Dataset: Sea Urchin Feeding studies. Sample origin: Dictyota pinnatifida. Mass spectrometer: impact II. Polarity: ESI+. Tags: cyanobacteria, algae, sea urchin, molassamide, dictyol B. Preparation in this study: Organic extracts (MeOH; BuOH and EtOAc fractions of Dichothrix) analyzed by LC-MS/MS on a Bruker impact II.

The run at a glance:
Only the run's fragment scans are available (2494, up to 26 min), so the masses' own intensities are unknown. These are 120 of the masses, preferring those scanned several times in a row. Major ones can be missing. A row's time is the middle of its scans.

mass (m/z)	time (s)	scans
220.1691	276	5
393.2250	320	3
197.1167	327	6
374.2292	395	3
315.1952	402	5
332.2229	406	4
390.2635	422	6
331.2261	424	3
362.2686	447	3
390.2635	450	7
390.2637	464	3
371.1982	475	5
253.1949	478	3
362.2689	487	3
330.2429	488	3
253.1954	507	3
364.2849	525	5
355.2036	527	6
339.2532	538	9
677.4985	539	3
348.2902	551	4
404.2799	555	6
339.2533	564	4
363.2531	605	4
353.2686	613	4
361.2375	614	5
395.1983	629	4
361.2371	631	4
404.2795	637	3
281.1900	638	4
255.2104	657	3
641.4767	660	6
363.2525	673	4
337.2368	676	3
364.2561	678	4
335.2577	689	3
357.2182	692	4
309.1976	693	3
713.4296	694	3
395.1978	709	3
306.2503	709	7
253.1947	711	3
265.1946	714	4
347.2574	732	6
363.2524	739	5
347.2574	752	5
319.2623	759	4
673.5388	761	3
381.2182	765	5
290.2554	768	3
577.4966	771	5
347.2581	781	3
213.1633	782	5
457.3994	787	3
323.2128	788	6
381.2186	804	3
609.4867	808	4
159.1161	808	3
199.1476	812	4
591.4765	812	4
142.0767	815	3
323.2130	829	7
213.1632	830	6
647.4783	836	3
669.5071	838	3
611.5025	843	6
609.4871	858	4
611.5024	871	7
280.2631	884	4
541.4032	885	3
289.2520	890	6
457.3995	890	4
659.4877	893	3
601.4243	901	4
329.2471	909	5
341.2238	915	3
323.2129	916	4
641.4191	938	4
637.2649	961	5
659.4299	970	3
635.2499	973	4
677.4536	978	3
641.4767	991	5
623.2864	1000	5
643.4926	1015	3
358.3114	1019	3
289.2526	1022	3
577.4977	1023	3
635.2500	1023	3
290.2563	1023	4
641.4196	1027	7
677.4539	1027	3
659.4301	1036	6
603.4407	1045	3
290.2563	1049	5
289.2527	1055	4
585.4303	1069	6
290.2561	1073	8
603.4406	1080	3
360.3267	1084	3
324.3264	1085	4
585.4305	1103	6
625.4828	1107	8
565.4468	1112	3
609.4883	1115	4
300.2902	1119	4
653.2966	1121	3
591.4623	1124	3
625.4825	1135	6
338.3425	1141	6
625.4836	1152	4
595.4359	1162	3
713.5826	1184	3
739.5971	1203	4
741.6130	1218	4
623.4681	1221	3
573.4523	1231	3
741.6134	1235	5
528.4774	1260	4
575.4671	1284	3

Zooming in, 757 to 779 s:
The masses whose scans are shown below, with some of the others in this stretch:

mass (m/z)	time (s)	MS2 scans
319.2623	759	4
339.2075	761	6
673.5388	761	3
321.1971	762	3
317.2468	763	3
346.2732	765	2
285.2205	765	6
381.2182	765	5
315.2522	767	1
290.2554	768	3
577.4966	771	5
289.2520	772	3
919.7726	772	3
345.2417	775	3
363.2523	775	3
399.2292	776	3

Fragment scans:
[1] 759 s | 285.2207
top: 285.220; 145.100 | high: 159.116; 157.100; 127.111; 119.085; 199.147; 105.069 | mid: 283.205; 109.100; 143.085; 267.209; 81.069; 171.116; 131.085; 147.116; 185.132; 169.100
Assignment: Ion formula C20H29O+; adduct and structure open.
Fragment ions: 81.069 C6H9+; 105.069 C8H9+; 109.100 C8H13+; 119.085 C9H11+; 267.209 C20H27+ loss of H2O; 285.220 precursor

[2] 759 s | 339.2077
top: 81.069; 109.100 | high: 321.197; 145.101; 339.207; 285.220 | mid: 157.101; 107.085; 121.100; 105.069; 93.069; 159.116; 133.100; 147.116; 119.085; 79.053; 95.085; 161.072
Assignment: Precursor loses H2O to 321.197. Fragments with one fitting formula: 119.085 C9H11+, 109.100 C8H13+, 107.085 C8H11+, 105.069 C8H9+, 95.085 C7H11+, 93.069 C7H9+, 81.069 C6H9+, 79.053 C6H7+. Ranked ion formulas (unconfirmed): C19H32O3P+, score 0.32; C21H27N2O2+, score 0.24; C20H32ClO2+, score 0.20.

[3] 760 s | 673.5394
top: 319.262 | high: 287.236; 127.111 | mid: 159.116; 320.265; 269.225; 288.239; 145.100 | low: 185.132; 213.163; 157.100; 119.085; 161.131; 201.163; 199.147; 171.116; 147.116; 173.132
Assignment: Ion formula C42H73O6+; adduct and structure open.
Fragment ions: 119.085 C9H11+; 161.131 C12H17+; 201.163 C15H21+; 213.163 C16H21+; 269.225 C20H29+; 287.236 C20H31O+; 319.262 C21H35O2+

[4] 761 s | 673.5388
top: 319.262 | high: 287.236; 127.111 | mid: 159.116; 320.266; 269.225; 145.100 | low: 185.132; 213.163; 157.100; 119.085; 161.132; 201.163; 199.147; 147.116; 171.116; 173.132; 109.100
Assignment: Ion formula C42H73O6+; adduct and structure open.
Fragment ions: 119.085 C9H11+; 161.132 C12H17+; 201.163 C15H21+; 213.163 C16H21+; 269.225 C20H29+; 287.236 C20H31O+; 319.262 C21H35O2+

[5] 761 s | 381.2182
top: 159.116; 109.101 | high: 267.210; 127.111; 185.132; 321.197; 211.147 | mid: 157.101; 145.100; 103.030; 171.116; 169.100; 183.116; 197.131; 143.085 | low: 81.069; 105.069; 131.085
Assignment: Best formula C21H33O4P as [M+H]+; not identified further.
Fragment ions: 81.069 C6H9+; 105.069 C8H9+; 109.101 C8H13+; 267.210 C20H27+

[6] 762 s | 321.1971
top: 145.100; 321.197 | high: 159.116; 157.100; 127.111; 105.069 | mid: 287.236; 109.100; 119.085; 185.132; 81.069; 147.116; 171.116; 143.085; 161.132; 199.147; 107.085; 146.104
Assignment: Fragments with one fitting formula: 161.132 C12H17+, 119.085 C9H11+, 109.100 C8H13+, 107.085 C8H11+, 105.069 C8H9+, 81.069 C6H9+. Ranked ion formulas (unconfirmed): C20H30ClO+, score 0.29; C21H25N2O+, score 0.23.

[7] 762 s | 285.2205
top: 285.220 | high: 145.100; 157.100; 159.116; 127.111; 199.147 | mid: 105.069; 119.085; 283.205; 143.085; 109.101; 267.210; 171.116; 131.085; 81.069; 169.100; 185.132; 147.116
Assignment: Ion formula C20H29O+; adduct and structure open.
Fragment ions: 81.069 C6H9+; 105.069 C8H9+; 109.101 C8H13+; 119.085 C9H11+; 267.210 C20H27+ loss of H2O; 285.220 precursor

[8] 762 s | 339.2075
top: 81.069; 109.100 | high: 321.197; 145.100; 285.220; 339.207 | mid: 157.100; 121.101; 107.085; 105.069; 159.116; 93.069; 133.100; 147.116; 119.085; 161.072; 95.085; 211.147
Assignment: Precursor loses H2O to 321.197. Fragments with one fitting formula: 119.085 C9H11+, 109.100 C8H13+, 107.085 C8H11+, 105.069 C8H9+, 95.085 C7H11+, 93.069 C7H9+, 81.069 C6H9+. Ranked ion formulas (unconfirmed): C19H32O3P+, score 0.31; C21H27N2O2+, score 0.29; C20H32ClO2+, score 0.16.

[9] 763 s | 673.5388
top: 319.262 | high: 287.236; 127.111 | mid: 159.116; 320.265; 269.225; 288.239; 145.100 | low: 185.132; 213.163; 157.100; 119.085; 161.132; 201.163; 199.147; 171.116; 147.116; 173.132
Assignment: Ion formula C42H73O6+; adduct and structure open.
Fragment ions: 119.085 C9H11+; 161.132 C12H17+; 201.163 C15H21+; 213.163 C16H21+; 269.225 C20H29+; 287.236 C20H31O+; 319.262 C21H35O2+

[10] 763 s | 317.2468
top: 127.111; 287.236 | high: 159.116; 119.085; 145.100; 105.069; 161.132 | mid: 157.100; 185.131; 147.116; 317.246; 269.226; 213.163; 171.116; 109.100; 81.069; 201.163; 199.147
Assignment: Ion formula C21H33O2+; adduct and structure open.
Fragment ions: 81.069 C6H9+; 105.069 C8H9+; 109.100 C8H13+; 119.085 C9H11+; 161.132 C12H17+; 201.163 C15H21+; 213.163 C16H21+; 269.226 C20H29+ loss of CH4O2; 287.236 C20H31O+ loss of CH2O; 317.246 precursor

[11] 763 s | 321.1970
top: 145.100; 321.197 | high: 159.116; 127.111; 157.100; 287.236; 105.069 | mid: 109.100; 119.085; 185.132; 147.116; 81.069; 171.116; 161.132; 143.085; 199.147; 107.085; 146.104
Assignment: Fragments with one fitting formula: 161.132 C12H17+, 119.085 C9H11+, 109.100 C8H13+, 107.085 C8H11+, 105.069 C8H9+, 81.069 C6H9+. Ranked ion formulas (unconfirmed): C20H30ClO+, score 0.19.

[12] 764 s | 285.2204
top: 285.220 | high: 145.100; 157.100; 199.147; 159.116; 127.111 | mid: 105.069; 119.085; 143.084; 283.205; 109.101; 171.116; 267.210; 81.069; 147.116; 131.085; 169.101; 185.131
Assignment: Ion formula C20H29O+; adduct and structure open.
Fragment ions: 81.069 C6H9+; 105.069 C8H9+; 109.101 C8H13+; 119.085 C9H11+; 267.210 C20H27+ loss of H2O; 285.220 precursor

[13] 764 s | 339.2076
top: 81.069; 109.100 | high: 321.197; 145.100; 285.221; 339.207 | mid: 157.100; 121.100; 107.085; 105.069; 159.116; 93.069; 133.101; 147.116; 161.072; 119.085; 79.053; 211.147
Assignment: Precursor loses H2O to 321.197. Fragments with one fitting formula: 119.085 C9H11+, 109.100 C8H13+, 107.085 C8H11+, 105.069 C8H9+, 93.069 C7H9+, 81.069 C6H9+, 79.053 C6H7+. Ranked ion formulas (unconfirmed): C19H32O3P+, score 0.31; C21H27N2O2+, score 0.26; C20H32ClO2+, score 0.16.

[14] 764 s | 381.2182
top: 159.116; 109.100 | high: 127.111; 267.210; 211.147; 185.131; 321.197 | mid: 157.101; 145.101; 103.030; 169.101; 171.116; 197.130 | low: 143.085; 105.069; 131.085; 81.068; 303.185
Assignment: Precursor loses C2H4O2 to 321.197. Ranked ion formulas (unconfirmed): C21H34O4P+, score 0.84. If right, neutral C21H33O4P, [M+H]+. Under C21H34O4P+: assigned product ions: 267.210 C20H27+, 109.100 C8H13+, 105.069 C8H9+.

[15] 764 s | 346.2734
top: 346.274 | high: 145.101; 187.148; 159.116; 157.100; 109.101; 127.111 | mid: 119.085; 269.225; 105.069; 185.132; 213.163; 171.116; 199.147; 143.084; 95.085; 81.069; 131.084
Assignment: Ion formula C22H36NO2+; adduct and structure open.
Fragment ions: 81.069 C6H9+; 95.085 C7H11+; 105.069 C8H9+; 109.101 C8H13+; 119.085 C9H11+; 213.163 C16H21+; 269.225 C20H29+ loss of C2H7NO2; 346.274 precursor

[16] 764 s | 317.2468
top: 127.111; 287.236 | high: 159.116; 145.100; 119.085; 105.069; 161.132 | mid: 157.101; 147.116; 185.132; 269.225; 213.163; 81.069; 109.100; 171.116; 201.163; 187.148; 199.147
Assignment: Ion formula C21H33O2+; adduct and structure open.
Fragment ions: 81.069 C6H9+; 105.069 C8H9+; 109.100 C8H13+; 119.085 C9H11+; 161.132 C12H17+; 201.163 C15H21+; 213.163 C16H21+; 269.225 C20H29+ loss of CH4O2; 287.236 C20H31O+ loss of CH2O

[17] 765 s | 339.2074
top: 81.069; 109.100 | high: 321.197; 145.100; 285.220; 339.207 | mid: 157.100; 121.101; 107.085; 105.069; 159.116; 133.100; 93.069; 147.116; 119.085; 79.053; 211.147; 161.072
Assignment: Precursor loses H2O to 321.197. Fragments with one fitting formula: 119.085 C9H11+, 109.100 C8H13+, 107.085 C8H11+, 105.069 C8H9+, 93.069 C7H9+, 81.069 C6H9+. Ranked ion formulas (unconfirmed): C21H27N2O2+, score 0.42; C19H32O3P+, score 0.22; C20H32ClO2+, score 0.12.

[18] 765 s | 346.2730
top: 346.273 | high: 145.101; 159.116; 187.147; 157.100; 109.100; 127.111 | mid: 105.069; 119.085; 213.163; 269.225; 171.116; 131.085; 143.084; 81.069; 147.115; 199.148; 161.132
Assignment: Ion formula C22H36NO2+; adduct and structure open.
Fragment ions: 81.069 C6H9+; 105.069 C8H9+; 109.100 C8H13+; 119.085 C9H11+; 161.132 C12H17+; 213.163 C16H21+; 269.225 C20H29+ loss of C2H7NO2; 346.273 precursor

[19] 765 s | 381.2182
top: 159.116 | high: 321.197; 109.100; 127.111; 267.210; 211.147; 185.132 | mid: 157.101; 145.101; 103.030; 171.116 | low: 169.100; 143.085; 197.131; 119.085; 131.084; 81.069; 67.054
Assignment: Precursor loses C2H4O2 to 321.197. Fragments with one fitting formula: 119.085 C9H11+, 109.100 C8H13+, 81.069 C6H9+. Ranked ion formulas (unconfirmed): C21H34O4P+, score 0.39; C23H29N2O3+, score 0.18.

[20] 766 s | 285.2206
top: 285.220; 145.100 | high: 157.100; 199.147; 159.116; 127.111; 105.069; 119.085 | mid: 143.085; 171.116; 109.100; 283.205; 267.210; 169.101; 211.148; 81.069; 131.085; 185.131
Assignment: Ion formula C20H29O+; adduct and structure open.
Fragment ions: 81.069 C6H9+; 105.069 C8H9+; 109.100 C8H13+; 119.085 C9H11+; 267.210 C20H27+ loss of H2O; 285.220 precursor

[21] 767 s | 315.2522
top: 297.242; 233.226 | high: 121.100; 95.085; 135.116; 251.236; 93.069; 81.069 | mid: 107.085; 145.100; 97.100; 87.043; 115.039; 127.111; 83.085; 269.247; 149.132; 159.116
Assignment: C18H35O4+; most likely C18H34O4 as [M+H]+. No structure assigned.
Fragment ions: 81.069 C6H9+; 83.085 C6H11+; 87.043 C4H7O2+; 93.069 C7H9+; 95.085 C7H11+; 97.100 C7H13+; 107.085 C8H11+; 115.039 C5H7O3+; 135.116 C10H15+; 149.132 C11H17+; 233.226 C17H29+; 251.236 C17H31O+ loss of CH2O2 + H2O; 269.247 C17H33O2+ loss of CH2O2; 297.242 C18H33O3+ loss of H2O

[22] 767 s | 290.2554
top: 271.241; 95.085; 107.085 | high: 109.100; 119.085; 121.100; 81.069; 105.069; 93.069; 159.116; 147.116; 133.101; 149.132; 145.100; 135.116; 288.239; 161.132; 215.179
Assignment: Best ion formula, uncertain: C20H33O+. What was isolated is the M+1 isotope of that ion.

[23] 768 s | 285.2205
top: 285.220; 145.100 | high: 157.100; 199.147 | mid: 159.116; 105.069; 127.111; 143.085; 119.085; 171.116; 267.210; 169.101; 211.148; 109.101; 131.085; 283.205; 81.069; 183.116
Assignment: Ion formula C20H29O+; adduct and structure open.
Fragment ions: 81.069 C6H9+; 105.069 C8H9+; 109.101 C8H13+; 119.085 C9H11+; 267.210 C20H27+ loss of H2O; 285.220 precursor

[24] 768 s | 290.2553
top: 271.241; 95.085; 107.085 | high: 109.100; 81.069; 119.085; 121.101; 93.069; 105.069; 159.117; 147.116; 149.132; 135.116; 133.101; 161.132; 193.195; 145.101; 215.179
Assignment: Best ion formula, uncertain: C20H33O+. What was isolated is the M+1 isotope of that ion.

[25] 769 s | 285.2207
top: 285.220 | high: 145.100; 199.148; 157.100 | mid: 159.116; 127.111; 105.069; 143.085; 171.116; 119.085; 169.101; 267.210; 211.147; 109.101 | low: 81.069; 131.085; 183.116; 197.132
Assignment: Ion formula C20H29O+; adduct and structure open.
Fragment ions: 81.069 C6H9+; 105.069 C8H9+; 109.101 C8H13+; 119.085 C9H11+; 267.210 C20H27+ loss of H2O; 285.220 precursor

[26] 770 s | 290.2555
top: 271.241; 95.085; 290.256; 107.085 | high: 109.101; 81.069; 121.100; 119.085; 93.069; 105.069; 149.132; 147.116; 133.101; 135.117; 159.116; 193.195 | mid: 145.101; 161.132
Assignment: C20H33O+; most likely C20H34O2 as [M+H-H2O]+. No structure assigned. What was isolated is the M+1 isotope of that ion.

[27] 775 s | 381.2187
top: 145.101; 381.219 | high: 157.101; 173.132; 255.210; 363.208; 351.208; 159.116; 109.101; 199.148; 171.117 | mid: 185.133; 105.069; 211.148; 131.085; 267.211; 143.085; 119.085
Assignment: Precursor loses H2O to 363.208, CH2O to 351.208. Fragments with one fitting formula: 119.085 C9H11+, 109.101 C8H13+, 105.069 C8H9+. Ranked ion formulas (unconfirmed): C21H34O4P+, score 0.46; C20H33N2O3S+, score 0.20.

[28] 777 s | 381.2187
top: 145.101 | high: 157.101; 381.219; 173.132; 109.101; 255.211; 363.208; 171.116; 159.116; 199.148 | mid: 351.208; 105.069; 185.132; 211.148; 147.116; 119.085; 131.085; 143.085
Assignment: Precursor loses H2O to 363.208, CH2O to 351.208. Ranked ion formulas (unconfirmed): C21H34O4P+, score 0.81. Under C21H34O4P+: assigned ions: 363.208 C21H32O3P+, 351.208 C20H32O3P+, 255.211 C19H27+, 119.085 C9H11+, 109.101 C8H13+, 105.069 C8H9+. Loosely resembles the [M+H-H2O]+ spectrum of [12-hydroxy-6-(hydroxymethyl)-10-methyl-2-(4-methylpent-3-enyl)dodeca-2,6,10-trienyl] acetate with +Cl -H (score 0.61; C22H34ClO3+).

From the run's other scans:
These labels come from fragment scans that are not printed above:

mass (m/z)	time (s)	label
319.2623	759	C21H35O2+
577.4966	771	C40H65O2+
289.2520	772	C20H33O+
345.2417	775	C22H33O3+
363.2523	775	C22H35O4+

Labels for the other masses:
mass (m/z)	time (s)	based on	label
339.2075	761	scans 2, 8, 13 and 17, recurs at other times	unlabelled (perhaps background, or a peak's tail)
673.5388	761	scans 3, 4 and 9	C42H73O6+
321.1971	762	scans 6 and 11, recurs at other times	unlabelled (perhaps background, or a peak's tail)
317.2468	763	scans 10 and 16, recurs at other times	C21H33O2+ (perhaps background, or a peak's tail)
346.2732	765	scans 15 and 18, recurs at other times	C22H36NO2+ (perhaps background, or a peak's tail)
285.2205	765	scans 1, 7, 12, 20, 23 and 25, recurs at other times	C20H29O+ (perhaps background, or a peak's tail)
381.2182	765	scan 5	probably C21H33O4P [M+H]+
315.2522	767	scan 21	probably C18H34O4 [M+H]+
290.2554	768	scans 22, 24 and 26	perhaps an isotope peak of C20H33O+
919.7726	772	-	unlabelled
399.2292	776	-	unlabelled